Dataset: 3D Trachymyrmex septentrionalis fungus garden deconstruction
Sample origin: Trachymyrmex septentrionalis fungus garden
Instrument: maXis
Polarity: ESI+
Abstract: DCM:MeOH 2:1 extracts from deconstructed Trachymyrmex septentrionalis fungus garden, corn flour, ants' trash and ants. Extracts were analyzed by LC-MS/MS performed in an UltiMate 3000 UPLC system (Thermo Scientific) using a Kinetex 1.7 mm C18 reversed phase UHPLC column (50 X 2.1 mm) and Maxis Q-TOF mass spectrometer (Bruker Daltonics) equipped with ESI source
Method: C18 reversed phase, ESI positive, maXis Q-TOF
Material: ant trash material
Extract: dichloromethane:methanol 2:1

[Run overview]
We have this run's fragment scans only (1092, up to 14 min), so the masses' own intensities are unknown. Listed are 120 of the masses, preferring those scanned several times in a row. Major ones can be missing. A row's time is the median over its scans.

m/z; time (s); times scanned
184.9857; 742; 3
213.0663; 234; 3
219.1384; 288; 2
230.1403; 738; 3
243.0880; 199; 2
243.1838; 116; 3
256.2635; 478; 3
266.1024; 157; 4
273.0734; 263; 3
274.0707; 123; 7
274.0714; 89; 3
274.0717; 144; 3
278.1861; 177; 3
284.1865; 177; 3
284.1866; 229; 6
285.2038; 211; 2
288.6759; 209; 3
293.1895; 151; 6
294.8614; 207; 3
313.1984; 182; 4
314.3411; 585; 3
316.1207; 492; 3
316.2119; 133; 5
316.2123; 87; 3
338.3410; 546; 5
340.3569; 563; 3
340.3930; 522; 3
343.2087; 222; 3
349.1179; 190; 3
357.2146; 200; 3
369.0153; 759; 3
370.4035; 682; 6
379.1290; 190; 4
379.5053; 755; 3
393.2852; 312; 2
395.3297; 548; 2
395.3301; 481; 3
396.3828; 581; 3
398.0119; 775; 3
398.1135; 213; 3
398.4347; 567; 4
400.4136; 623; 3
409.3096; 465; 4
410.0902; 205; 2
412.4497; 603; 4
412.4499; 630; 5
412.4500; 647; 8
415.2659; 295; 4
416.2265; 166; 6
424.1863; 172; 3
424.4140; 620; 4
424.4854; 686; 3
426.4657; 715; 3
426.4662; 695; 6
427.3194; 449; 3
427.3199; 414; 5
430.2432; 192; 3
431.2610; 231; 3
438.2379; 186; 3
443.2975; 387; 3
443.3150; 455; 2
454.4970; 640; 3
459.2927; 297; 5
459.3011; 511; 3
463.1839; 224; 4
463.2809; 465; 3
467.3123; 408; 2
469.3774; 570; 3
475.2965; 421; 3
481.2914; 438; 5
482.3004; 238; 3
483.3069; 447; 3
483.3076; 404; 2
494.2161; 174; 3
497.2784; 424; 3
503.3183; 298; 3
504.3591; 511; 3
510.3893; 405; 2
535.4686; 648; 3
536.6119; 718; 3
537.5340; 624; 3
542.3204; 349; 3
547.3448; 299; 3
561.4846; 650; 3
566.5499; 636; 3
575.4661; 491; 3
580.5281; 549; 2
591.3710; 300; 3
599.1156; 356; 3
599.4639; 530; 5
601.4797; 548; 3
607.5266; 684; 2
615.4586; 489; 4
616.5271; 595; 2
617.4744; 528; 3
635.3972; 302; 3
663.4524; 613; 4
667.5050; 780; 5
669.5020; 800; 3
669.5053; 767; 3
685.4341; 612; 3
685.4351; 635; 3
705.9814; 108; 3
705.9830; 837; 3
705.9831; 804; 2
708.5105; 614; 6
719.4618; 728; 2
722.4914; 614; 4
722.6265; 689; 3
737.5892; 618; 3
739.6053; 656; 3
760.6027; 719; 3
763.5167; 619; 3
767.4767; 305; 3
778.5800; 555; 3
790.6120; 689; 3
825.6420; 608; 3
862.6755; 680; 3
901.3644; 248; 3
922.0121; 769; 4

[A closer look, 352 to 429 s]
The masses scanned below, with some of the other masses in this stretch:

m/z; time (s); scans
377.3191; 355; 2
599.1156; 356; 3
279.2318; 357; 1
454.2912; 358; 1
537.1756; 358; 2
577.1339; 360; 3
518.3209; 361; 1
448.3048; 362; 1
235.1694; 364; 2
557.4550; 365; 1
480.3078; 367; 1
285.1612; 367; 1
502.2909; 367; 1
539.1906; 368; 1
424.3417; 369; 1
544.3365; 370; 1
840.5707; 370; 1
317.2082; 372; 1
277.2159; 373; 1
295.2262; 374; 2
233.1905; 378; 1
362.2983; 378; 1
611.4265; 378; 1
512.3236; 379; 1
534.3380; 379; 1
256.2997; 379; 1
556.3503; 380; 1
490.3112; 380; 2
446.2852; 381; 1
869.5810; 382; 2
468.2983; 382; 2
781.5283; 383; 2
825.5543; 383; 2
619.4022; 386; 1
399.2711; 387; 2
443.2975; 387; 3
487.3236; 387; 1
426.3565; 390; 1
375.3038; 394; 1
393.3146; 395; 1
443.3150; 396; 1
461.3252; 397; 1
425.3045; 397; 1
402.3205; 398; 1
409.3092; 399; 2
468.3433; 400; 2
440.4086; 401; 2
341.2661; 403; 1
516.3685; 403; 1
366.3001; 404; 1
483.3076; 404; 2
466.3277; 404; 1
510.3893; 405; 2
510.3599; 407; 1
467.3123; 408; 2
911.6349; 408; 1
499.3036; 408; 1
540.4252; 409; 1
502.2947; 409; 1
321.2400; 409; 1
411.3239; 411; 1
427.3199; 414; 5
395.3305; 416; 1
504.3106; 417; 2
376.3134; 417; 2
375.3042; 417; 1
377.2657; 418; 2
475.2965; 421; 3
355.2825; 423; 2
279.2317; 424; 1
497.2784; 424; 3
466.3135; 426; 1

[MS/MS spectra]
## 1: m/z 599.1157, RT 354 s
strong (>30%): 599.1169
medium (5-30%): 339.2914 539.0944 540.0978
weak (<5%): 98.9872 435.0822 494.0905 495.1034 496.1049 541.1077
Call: Best ion formula, uncertain: C30H24NaO12+.
Annotated peaks: 599.1169 = C30H24NaO12+ precursor; 539.0944 = C28H20NaO10+ (C2H4O2 lost); 495.1034 = C27H20NaO8+ (C3H4O4 lost)

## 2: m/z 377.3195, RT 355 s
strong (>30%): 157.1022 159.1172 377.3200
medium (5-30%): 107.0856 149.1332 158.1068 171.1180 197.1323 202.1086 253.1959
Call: Best ion formula, uncertain: C28H41+.
Annotated peaks: 377.3200 = C28H41+ precursor; 253.1959 = C19H25+ (C9H16 lost); 197.1323 = C15H17+ (C13H24 lost); 171.1180 = C13H15+; 159.1172 = C12H15+; 157.1022 = C12H13+; 149.1332 = C11H17+; 107.0856 = C8H11+

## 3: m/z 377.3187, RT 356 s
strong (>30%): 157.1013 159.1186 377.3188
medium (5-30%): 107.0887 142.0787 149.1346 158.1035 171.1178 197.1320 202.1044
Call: Best ion formula, uncertain: C28H41+. A better scan would help confirm this.
Annotated peaks: 377.3188 = C28H41+ precursor; 197.1320 = C15H17+ (C13H24 lost); 171.1178 = C13H15+; 157.1013 = C12H13+; 142.0787 = C11H10+•

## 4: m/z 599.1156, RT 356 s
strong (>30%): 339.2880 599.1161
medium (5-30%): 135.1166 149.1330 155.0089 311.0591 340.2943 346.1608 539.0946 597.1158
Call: Best ion formula, uncertain: C30H24NaO12+. Much of the strong signal is not assigned to this ion.

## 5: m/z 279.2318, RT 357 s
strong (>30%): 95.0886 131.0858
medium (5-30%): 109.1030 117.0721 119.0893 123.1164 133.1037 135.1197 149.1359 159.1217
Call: The ion is C18H31O2+. A better scan would help confirm this. Much of the strong signal is not assigned to this ion.

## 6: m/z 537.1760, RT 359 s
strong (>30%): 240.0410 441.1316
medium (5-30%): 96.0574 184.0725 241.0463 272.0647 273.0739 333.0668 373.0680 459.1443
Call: Formula: undetermined. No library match.

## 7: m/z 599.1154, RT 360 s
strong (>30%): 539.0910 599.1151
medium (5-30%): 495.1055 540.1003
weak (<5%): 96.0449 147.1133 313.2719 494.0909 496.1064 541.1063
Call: Best ion formula, uncertain: C30H24NaO12+. A better scan would help confirm this.

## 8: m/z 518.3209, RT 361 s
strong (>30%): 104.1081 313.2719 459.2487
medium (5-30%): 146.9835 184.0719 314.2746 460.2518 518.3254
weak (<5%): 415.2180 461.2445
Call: Probably LPC 16:0, C24H50NO7P, as [M+Na]+. A better scan would help confirm this.
Annotated peaks: 518.3254 = C24H50NNaO7P+ precursor; 459.2487 = C21H41NaO7P+ (C3H9N lost); 104.1081 = C5H14NO+

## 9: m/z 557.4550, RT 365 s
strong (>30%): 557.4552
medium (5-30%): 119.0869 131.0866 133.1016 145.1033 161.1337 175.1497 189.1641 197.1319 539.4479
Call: The ion is C36H61O4+.
Annotated peaks: 557.4552 = C36H61O4+ precursor; 539.4479 = C36H59O3+ (H2O lost); 197.1319 = C15H17+; 189.1641 = C14H21+; 175.1497 = C13H19+; 161.1337 = C12H17+; 133.1016 = C10H13+; 131.0866 = C10H11+; 119.0869 = C9H11+

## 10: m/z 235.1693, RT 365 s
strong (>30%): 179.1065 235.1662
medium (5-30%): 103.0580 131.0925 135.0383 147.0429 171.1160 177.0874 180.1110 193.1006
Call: Ion C15H23O2+, likely [M+H]+ of C15H22O2; structure open.
Annotated peaks: 179.1065 = C11H15O2+ (C4H8 lost)

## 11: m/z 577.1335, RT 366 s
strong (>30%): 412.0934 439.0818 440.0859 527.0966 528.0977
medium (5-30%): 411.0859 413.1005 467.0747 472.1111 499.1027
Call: Ion C30H25O12+, likely [M+H]+ of C30H24O12; structure open.
Structure candidates for C30H24O12 [M+H]+, most likely first: Remisporine B, COC(=O)C1(O)OC2(C(=O)OC)c3c(oc4cc(C)cc(O)c4c3=O)C3c4c(oc5cc(C)cc(O)c5c4=O)CC1C32 0.47; COC1=C(C2C(=O)c3c(O)cc4c(c3C(=O)C2OC)C(=O)OC(C)C4)C(=O)c2c(O)cc3c(c2C1=O)C(=O)OC(C)C3 0.03; not listed 0.50
Annotated peaks: 527.0966 = C29H19O10+; 499.1027 = C28H19O9+ (C2H6O3 lost); 467.0747 = C27H15O8+; 439.0818 = C26H15O7+ (C4H10O5 lost); 412.0934 = C25H16O6+•; 411.0859 = C25H15O6+ (C5H10O6 lost)

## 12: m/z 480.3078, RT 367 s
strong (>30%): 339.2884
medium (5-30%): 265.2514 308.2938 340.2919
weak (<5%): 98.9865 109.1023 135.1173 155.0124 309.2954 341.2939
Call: [M+H]+ of LPE 18:1, C23H46NO7P (rule-based lipid annotation).
Annotated peaks: 339.2884 = C21H39O3+ (C2H8NO4P lost); 308.2938 = C20H38NO+ (C3H9O6P lost)

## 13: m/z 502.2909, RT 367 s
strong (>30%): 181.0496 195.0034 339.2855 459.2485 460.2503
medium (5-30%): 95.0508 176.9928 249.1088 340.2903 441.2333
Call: Appears at about the same time as scan 12, and the two masses fit one molecule, C23H46NO7P, as [M+H]+ there and [M+Na]+ here. Probably LPE 18:1, C23H46NO7P, as [M+Na]+.
Annotated peaks: 459.2485 = C21H41NaO7P+ (C2H5N lost); 195.0034 = C3H9NaO6P+; 181.0496 = C9H9O4+; 176.9928 = C3H7NaO5P+

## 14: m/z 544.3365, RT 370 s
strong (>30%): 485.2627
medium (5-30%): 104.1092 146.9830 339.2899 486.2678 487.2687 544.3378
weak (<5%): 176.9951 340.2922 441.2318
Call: The ion is C26H52NNaO7P+.
Annotated peaks: 544.3378 = C26H52NNaO7P+ precursor; 485.2627 = C23H43NaO7P+ (C3H9N lost); 146.9830 = C2H5NaO4P+

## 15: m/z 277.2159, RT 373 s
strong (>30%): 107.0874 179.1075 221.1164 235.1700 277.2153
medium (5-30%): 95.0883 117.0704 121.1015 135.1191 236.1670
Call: The ion is C18H29O2+.
Structure candidates for C18H28O2 [M+H]+, most likely first: Bolandiol, CC12CCC3C4CCC(O)C=C4CCC3C1CCC2O 0.07; 19-Nor-5-androstenediol, CC12CCC3C4CCC(O)CC4=CCC3C1CCC2O 0.06; not listed 0.87
Annotated peaks: 277.2153 = C18H29O2+ precursor; 235.1700 = C15H23O2+ (C3H6 lost); 179.1075 = C11H15O2+ (C7H14 lost); 121.1015 = C9H13+ (C9H16O2 lost); 117.0704 = C9H9+ (C9H20O2 lost)

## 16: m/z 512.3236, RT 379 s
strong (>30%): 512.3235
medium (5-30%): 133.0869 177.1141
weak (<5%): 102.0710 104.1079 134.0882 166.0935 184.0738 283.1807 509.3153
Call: Low-mass fragments fit 133.0869 C6H13O3+, 104.1079 C5H14NO+. Possible markers: 133.0869 (polyethylene glycol unit), 104.1079 (choline). Formula: undetermined. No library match.

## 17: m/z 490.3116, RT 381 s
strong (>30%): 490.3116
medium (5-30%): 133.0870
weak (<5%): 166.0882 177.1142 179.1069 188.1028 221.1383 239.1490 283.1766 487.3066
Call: Low-mass fragments fit 133.0870 C6H13O3+. Possible markers: 133.0870 (polyethylene glycol unit). Formula: undetermined. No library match.

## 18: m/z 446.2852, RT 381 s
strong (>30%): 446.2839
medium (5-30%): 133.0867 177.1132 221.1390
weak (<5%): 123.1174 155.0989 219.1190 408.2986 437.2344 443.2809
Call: Low-mass fragments fit 133.0867 C6H13O3+, 123.1174 C9H15+. Possible markers: 133.0867 (polyethylene glycol unit). Formula: undetermined. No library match.

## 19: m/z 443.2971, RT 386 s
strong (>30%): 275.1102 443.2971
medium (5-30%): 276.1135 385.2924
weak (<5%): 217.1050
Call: Ion C22H44NaO7+, likely [M+Na]+ of C22H44O7; structure open.
Annotated peaks: 443.2971 = C22H44NaO7+ precursor; 385.2924 = C20H42NaO5+ (C2H2O2 lost); 275.1102 = C10H20NaO7+ (C12H24 lost); 217.1050 = C8H18NaO5+

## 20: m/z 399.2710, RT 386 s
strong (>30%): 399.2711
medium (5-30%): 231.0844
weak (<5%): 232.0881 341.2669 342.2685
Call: Ion C20H40NaO6+, likely [M+Na]+ of C20H40O6; structure open. Class: Carboxylic acids and derivatives.
Structure candidates for C20H40O6 [M+Na]+, most likely first: 2-[2-[2-(2-dodecoxyethoxy)ethoxy]ethoxy]acetic acid, CCCCCCCCCCCCOCCOCCOCCOCC(=O)O 0.12; not listed 0.88
Annotated peaks: 399.2711 = C20H40NaO6+ precursor; 341.2669 = C18H38NaO4+ (C2H2O2 lost); 231.0844 = C8H16NaO6+ (C12H24 lost)

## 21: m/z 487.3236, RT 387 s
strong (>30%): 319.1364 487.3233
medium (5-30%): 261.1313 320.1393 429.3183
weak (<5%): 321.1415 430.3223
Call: Ion C24H48NaO8+, likely [M+Na]+ of C24H48O8; structure open.
Structure candidates for C24H48O8 [M+Na]+, most likely first: 3,6,9,12,15,18-Hexaoxatriacontanoic acid, CCCCCCCCCCCCOCCOCCOCCOCCOCCOCC(=O)O 0.12; CCCCCCCCCCCCOC(=O)COCCOCCOCCOCCOCCO (in silico) 0.05; not listed 0.83
Annotated peaks: 487.3233 = C24H48NaO8+ precursor; 429.3183 = C22H46NaO6+ (C2H2O2 lost); 319.1364 = C12H24NaO8+ (C12H24 lost); 261.1313 = C10H22NaO6+

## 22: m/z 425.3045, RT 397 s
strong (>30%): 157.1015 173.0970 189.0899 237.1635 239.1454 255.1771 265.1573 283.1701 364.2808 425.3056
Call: Best ion formula, uncertain: C28H41O3+.
Structure candidates for C28H40O3 [M+H]+, most likely first: CC(C=CC(CO)C(C)(C)O)C1CCC2=C3C=CC4=CC(=O)CCC4(C)C3CCC21C 0.18; 9alpha,11alpha-dihydroxyergosta-4,6,8(14),22-tetraen-3-one, CC(C)C(C)C=CC(C)C1CCC2=C3C=CC4=CC(=O)CCC4(C)C3(O)C(O)CC21C 0.04; not listed 0.78
Annotated peaks: 425.3056 = C28H41O3+ precursor; 283.1701 = C19H23O2+ (C9H18O lost); 239.1454 = C17H19O+ (C11H22O2 lost); 237.1635 = C18H21+ (C10H20O3 lost); 173.0970 = C12H13O+; 157.1015 = C12H13+

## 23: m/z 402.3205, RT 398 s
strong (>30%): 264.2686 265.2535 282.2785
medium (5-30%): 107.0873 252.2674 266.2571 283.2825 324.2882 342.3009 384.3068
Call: Neutral losses: C2H4O2 to 342.3009. Formula candidates: C22H44NO5+ 0.94. If right, neutral C22H43NO5, [M+H]+. Under C22H44NO5+: peaks explained: 342.3009 C20H40NO3+, 282.2785 C18H36NO+, 265.2535 C18H33O+, 264.2686 C18H34N+. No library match.

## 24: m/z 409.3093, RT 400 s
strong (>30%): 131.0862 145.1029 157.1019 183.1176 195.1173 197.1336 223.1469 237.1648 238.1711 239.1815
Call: Best ion formula, uncertain: C28H41O2+.
Annotated peaks: 239.1815 = C18H23+ (C10H18O2 lost); 238.1711 = C18H22+•; 237.1648 = C18H21+ (C10H20O2 lost); 197.1336 = C15H17+; 195.1173 = C15H15+; 183.1176 = C14H15+; 157.1019 = C12H13+; 131.0862 = C10H11+

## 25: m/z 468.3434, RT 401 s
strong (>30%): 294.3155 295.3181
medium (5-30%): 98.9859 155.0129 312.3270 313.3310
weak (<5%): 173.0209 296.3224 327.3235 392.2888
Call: A weak lead: LPE O-18:0, C23H50NO6P, [M+H]+.
Annotated peaks: 312.3270 = C20H42NO+ (C3H9O5P lost); 294.3155 = C20H40N+; 173.0209 = C3H10O6P+

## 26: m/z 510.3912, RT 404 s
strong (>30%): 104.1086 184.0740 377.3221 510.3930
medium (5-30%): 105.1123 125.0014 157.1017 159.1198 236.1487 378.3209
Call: A weak lead: LPC O-18:0, C26H56NO6P, [M+H]+.
Annotated peaks: 510.3930 = C26H57NO6P+ precursor; 184.0740 = C5H15NO4P+; 157.1017 = C12H13+; 125.0014 = C2H6O4P+

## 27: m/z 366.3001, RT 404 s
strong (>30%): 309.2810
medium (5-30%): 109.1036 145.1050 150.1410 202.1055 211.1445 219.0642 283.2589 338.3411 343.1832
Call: The ion is C22H40NO3+.
Annotated peaks: 309.2810 = C20H37O2+ (C2H3NO lost)

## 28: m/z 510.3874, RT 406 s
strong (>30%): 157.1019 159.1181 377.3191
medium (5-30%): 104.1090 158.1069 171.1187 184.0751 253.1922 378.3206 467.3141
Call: Best ion formula, uncertain: C26H57NO6P+. A better scan would help confirm this.
Annotated peaks: 377.3191 = C21H46O3P+ (C5H11NO3 lost); 253.1922 = C12H30O3P+; 159.1181 = C12H15+; 157.1019 = C12H13+

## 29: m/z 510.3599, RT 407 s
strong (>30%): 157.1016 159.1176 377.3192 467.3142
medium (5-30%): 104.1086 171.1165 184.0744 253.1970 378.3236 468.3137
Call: Neutral losses: C3H6 to 468.3137. Low-mass fragments fit 159.1176 C12H15+, 157.1016 C12H13+. Formula: undetermined. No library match.

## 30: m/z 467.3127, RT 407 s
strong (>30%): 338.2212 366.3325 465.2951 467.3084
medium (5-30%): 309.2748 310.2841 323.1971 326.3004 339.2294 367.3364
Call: Formula: undetermined. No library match.

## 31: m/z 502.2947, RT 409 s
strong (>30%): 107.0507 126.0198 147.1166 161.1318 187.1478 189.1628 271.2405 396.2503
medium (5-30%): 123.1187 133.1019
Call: Low-mass fragments fit 133.1019 C10H13+, 126.0198 C5H4NO3+. Formula candidates: C24H44N3O6S+ 0.08. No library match.

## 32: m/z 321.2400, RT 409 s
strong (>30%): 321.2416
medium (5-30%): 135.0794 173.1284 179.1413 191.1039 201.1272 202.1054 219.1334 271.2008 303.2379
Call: The ion is C20H33O3+. A better scan would help confirm this.

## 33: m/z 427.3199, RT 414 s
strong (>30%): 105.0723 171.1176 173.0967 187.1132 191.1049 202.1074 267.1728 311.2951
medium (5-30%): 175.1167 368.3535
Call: Best ion formula, uncertain: C28H43O3+.

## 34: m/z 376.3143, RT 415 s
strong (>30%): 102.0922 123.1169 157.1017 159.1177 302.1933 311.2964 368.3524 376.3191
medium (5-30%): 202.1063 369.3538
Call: Low-mass fragments fit 159.1177 C12H15+, 157.1017 C12H13+, 123.1169 C9H15+, 102.0922 C5H12NO+. Formula: undetermined. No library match.

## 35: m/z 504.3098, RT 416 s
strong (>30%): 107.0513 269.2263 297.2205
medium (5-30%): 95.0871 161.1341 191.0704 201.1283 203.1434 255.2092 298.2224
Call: Ion C32H42NO4+, likely [M+H]+ of C32H41NO4; structure open.
Structure candidates for C32H41NO4 [M+H]+, most likely first: C=CC1(C)C=C(C)C2C3C(Oc4ccc(cc4)CC4(O)CC(C(=O)N4)C(=O)C31)C1C(C)CC(C)CC21C 0.25; Phomopsichalasin, CC1=CC2(C)C3C(C)=CC4(C)CC(C)CCC4C3C(=O)C23C(O)=NC(O)(Cc2ccc(O)cc2)C3C1C 0.04; not listed 0.71
Annotated peaks: 297.2205 = C21H29O+; 269.2263 = C20H29+; 203.1434 = C14H19O+; 201.1283 = C14H17O+; 191.0704 = C11H11O3+; 161.1341 = C12H17+

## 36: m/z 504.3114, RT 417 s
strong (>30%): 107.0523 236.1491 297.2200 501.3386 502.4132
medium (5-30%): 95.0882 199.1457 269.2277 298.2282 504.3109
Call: The ion is C32H42NO4+. A better scan would help confirm this. Much of the strong signal is not assigned to this ion.

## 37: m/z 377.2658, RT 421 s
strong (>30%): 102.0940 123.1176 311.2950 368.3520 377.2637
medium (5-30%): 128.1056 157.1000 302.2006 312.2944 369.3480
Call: Low-mass fragments fit 123.1176 C9H15+. Formula: undetermined. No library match.

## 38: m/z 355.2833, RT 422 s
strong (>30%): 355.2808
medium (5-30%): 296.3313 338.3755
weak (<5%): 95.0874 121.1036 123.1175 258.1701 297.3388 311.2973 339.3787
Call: Low-mass fragments fit 123.1175 C9H15+. Formula: undetermined. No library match.

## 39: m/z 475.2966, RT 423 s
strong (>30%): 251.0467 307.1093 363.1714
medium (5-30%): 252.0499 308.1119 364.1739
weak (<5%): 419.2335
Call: Ion C28H44O4P+, likely [M+H]+ of C28H43O4P; structure open.
Annotated peaks: 419.2335 = C24H36O4P+ (C4H8 lost); 363.1714 = C20H28O4P+ (C8H16 lost); 307.1093 = C16H20O4P+ (C12H24 lost); 251.0467 = C12H12O4P+

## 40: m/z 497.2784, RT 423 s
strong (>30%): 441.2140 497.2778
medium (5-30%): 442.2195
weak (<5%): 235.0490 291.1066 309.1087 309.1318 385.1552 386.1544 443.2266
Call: Comes out with scan 39, and the two masses fit one molecule, C28H43O4P, as [M+H]+ there and [M+Na]+ here. Without that clue: Best ion formula, uncertain: C24H41N4O5S+. A better scan would help confirm this.

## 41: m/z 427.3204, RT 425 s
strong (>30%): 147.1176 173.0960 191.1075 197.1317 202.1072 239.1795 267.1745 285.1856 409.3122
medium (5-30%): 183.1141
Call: The ion is C28H43O3+.
Annotated peaks: 409.3122 = C28H41O2+ (H2O lost); 285.1856 = C19H25O2+ (C9H18O lost); 267.1745 = C19H23O+ (C9H20O2 lost); 239.1795 = C18H23+ (C10H20O3 lost); 191.1075 = C12H15O2+; 173.0960 = C12H13O+; 147.1176 = C11H15+

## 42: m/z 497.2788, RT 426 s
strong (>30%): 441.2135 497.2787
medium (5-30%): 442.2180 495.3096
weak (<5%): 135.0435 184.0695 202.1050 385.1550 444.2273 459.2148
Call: Comes out with scan 39, and the two masses fit one molecule, C28H43O4P, as [M+H]+ there and [M+Na]+ here. Going by this scan only: Best ion formula, uncertain: C24H41N4O5S+. A better scan would help confirm this.

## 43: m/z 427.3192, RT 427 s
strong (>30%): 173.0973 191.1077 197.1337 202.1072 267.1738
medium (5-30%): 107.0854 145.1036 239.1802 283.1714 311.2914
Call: The ion is C28H43O3+.
Annotated peaks: 283.1714 = C19H23O2+ (C9H20O lost); 267.1738 = C19H23O+ (C9H20O2 lost); 239.1802 = C18H23+ (C10H20O3 lost); 197.1337 = C15H17+; 191.1077 = C12H15O2+; 173.0973 = C12H13O+; 107.0854 = C8H11+

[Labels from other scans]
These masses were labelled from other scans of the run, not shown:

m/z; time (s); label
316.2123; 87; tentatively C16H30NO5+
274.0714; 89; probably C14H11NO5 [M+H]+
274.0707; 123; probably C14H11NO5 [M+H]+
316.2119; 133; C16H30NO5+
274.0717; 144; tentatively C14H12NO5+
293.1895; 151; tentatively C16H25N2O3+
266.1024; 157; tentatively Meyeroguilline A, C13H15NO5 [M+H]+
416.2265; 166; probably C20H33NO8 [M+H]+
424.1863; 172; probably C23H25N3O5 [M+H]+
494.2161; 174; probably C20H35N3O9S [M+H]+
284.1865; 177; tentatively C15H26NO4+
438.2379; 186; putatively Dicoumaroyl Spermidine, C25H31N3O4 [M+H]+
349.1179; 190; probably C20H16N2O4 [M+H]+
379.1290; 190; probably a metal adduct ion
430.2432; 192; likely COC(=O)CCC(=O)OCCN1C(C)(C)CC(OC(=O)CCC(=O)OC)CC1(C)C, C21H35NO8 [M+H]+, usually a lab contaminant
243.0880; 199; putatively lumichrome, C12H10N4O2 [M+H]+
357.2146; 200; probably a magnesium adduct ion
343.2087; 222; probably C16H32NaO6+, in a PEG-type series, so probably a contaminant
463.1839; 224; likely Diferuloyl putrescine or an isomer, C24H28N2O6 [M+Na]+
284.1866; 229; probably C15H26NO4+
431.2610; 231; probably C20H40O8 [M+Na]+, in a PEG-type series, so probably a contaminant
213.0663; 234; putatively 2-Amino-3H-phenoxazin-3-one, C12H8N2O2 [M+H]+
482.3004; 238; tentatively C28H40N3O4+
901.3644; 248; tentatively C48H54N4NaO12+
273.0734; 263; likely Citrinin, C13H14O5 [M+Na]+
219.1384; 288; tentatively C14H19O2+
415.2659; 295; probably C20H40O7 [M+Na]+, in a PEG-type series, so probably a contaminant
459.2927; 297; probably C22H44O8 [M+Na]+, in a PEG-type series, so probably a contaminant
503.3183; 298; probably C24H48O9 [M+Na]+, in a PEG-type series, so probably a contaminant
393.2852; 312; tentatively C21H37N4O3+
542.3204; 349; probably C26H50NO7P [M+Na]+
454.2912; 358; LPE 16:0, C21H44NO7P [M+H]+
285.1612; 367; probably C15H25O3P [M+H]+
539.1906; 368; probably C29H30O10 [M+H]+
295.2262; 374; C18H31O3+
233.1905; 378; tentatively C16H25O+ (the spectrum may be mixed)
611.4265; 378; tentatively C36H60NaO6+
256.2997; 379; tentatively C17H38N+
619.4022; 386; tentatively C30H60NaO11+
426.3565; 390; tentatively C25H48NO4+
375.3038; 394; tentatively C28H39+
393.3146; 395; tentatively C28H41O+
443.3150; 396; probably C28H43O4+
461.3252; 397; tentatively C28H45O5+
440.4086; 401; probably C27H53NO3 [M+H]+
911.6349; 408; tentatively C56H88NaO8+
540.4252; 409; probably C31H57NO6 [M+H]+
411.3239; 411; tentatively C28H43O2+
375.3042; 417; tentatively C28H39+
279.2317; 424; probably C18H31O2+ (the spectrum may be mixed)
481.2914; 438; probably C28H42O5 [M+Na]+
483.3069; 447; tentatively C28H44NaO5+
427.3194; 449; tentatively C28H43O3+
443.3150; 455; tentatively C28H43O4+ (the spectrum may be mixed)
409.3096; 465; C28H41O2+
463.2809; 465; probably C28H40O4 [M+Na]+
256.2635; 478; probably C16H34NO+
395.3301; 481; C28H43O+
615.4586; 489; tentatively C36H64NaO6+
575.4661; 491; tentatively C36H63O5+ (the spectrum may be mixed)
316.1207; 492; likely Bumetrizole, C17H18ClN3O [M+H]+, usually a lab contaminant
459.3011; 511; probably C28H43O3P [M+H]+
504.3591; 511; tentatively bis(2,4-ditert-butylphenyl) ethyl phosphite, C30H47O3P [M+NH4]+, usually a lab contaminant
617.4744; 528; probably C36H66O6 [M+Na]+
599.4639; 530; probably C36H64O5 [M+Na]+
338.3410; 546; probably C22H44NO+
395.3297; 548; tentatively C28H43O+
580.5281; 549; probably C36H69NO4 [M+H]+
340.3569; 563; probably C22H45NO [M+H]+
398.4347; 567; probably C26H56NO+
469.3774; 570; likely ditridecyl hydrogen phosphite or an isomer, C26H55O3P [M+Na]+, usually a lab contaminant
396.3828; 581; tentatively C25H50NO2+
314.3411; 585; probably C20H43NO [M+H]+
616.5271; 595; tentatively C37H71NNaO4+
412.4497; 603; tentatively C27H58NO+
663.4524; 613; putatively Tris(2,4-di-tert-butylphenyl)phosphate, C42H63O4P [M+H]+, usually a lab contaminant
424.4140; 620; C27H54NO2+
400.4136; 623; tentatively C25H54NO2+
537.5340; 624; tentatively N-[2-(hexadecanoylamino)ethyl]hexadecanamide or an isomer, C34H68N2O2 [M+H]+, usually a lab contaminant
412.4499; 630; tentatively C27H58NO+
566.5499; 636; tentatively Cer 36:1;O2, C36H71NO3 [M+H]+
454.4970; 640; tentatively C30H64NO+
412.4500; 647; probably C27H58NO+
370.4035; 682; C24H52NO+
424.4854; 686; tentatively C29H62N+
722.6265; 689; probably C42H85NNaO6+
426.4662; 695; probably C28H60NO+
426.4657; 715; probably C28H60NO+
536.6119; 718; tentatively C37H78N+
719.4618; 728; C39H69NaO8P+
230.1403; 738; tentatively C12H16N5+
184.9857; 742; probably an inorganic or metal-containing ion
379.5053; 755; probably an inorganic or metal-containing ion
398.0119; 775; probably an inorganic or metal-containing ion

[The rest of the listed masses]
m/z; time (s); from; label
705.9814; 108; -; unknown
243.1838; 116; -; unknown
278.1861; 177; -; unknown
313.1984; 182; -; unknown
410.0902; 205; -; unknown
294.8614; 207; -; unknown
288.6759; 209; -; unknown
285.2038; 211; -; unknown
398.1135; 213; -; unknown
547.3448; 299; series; probably an ethoxylated polymer, one of a series with steps of C2H4O
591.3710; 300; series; probably an ethoxylated polymer, one of a series with steps of C2H4O
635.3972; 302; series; probably an ethoxylated polymer, one of a series with steps of C2H4O
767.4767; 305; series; probably an ethoxylated polymer, one of a series with steps of C2H4O
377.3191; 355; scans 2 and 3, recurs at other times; tentatively C28H41+ (perhaps background, or a peak's tail)
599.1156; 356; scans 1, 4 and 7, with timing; probably [M+Na]+ of the molecule that gives 577.1339 (C30H24O12)
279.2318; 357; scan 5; probably C18H31O2+ (the spectrum may be mixed)
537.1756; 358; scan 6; unknown
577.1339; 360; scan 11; probably C30H24O12 [M+H]+
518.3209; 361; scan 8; likely LPC 16:0, C24H50NO7P [M+Na]+
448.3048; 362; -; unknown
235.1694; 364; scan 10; probably C15H22O2 [M+H]+
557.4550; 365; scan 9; C36H61O4+
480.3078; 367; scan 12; LPE 18:1, C23H46NO7P [M+H]+
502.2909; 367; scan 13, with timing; probably [M+Na]+ of the molecule that gives 480.3078 (LPE 18:1)
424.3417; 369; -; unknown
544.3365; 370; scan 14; C26H52NNaO7P+
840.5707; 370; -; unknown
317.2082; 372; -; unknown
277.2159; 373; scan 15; C18H29O2+
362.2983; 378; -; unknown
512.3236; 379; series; probably an ethoxylated polymer, one of a series with steps of C2H4O
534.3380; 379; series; probably an ethoxylated polymer, one of a series with steps of C2H4O
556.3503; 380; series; probably an ethoxylated polymer, one of a series with steps of C2H4O
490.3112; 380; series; probably an ethoxylated polymer, one of a series with steps of C2H4O
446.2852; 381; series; probably an ethoxylated polymer, one of a series with steps of C2H4O
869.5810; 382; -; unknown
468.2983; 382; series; probably an ethoxylated polymer, one of a series with steps of C2H4O
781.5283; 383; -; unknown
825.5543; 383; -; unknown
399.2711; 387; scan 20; probably C20H40O6 [M+Na]+
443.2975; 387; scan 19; probably C22H44O7 [M+Na]+
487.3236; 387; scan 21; probably C24H48O8 [M+Na]+
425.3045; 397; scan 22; tentatively C28H41O3+
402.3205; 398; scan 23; unknown
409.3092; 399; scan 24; tentatively C28H41O2+
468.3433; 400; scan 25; tentatively LPE O-18:0, C23H50NO6P [M+H]+
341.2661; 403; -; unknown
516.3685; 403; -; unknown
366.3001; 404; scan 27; C22H40NO3+
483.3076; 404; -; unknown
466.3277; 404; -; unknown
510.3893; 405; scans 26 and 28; tentatively LPC O-18:0, C26H56NO6P [M+H]+
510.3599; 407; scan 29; unknown
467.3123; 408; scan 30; unknown
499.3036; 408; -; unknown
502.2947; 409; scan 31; unknown
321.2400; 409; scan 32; probably C20H33O3+
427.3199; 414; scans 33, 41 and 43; tentatively C28H43O3+
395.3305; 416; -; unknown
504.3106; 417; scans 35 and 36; probably C32H41NO4 [M+H]+
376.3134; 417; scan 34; unknown
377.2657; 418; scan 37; unknown
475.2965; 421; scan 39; probably C28H43O4P [M+H]+
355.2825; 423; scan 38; unknown
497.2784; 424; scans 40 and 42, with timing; tentatively C24H41N4O5S+, though it may just be [M+Na]+ of the molecule that gives 475.2965 (C28H43O4P)
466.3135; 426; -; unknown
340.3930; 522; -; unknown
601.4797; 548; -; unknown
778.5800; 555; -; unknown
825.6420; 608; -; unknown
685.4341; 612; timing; probably [M+Na]+ of the molecule that gives 663.4524 (putatively Tris(2,4-di-tert-butylphenyl)phosphate), usually a lab contaminant
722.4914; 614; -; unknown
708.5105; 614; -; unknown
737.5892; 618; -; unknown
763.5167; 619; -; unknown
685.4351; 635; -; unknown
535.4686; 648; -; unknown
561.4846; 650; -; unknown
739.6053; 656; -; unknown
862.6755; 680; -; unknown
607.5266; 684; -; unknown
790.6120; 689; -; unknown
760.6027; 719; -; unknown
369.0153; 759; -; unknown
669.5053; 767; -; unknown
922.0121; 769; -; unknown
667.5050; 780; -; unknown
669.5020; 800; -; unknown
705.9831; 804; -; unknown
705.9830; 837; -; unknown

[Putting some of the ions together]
- At 360 s, 2 masses probably come from one molecule, C30H24O12: 577.1339 [M+H]+ and 599.1156 [M+Na]+.
- At 367 s, 2 masses probably come from one molecule, LPE 18:1 (C23H46NO7P): 480.3078 [M+H]+ and 502.2909 [M+Na]+.
- At 613 s, 2 masses probably come from one molecule, putatively Tris(2,4-di-tert-butylphenyl)phosphate (C42H63O4P), usually a lab contaminant: 663.4524 [M+H]+ and 685.4341 [M+Na]+.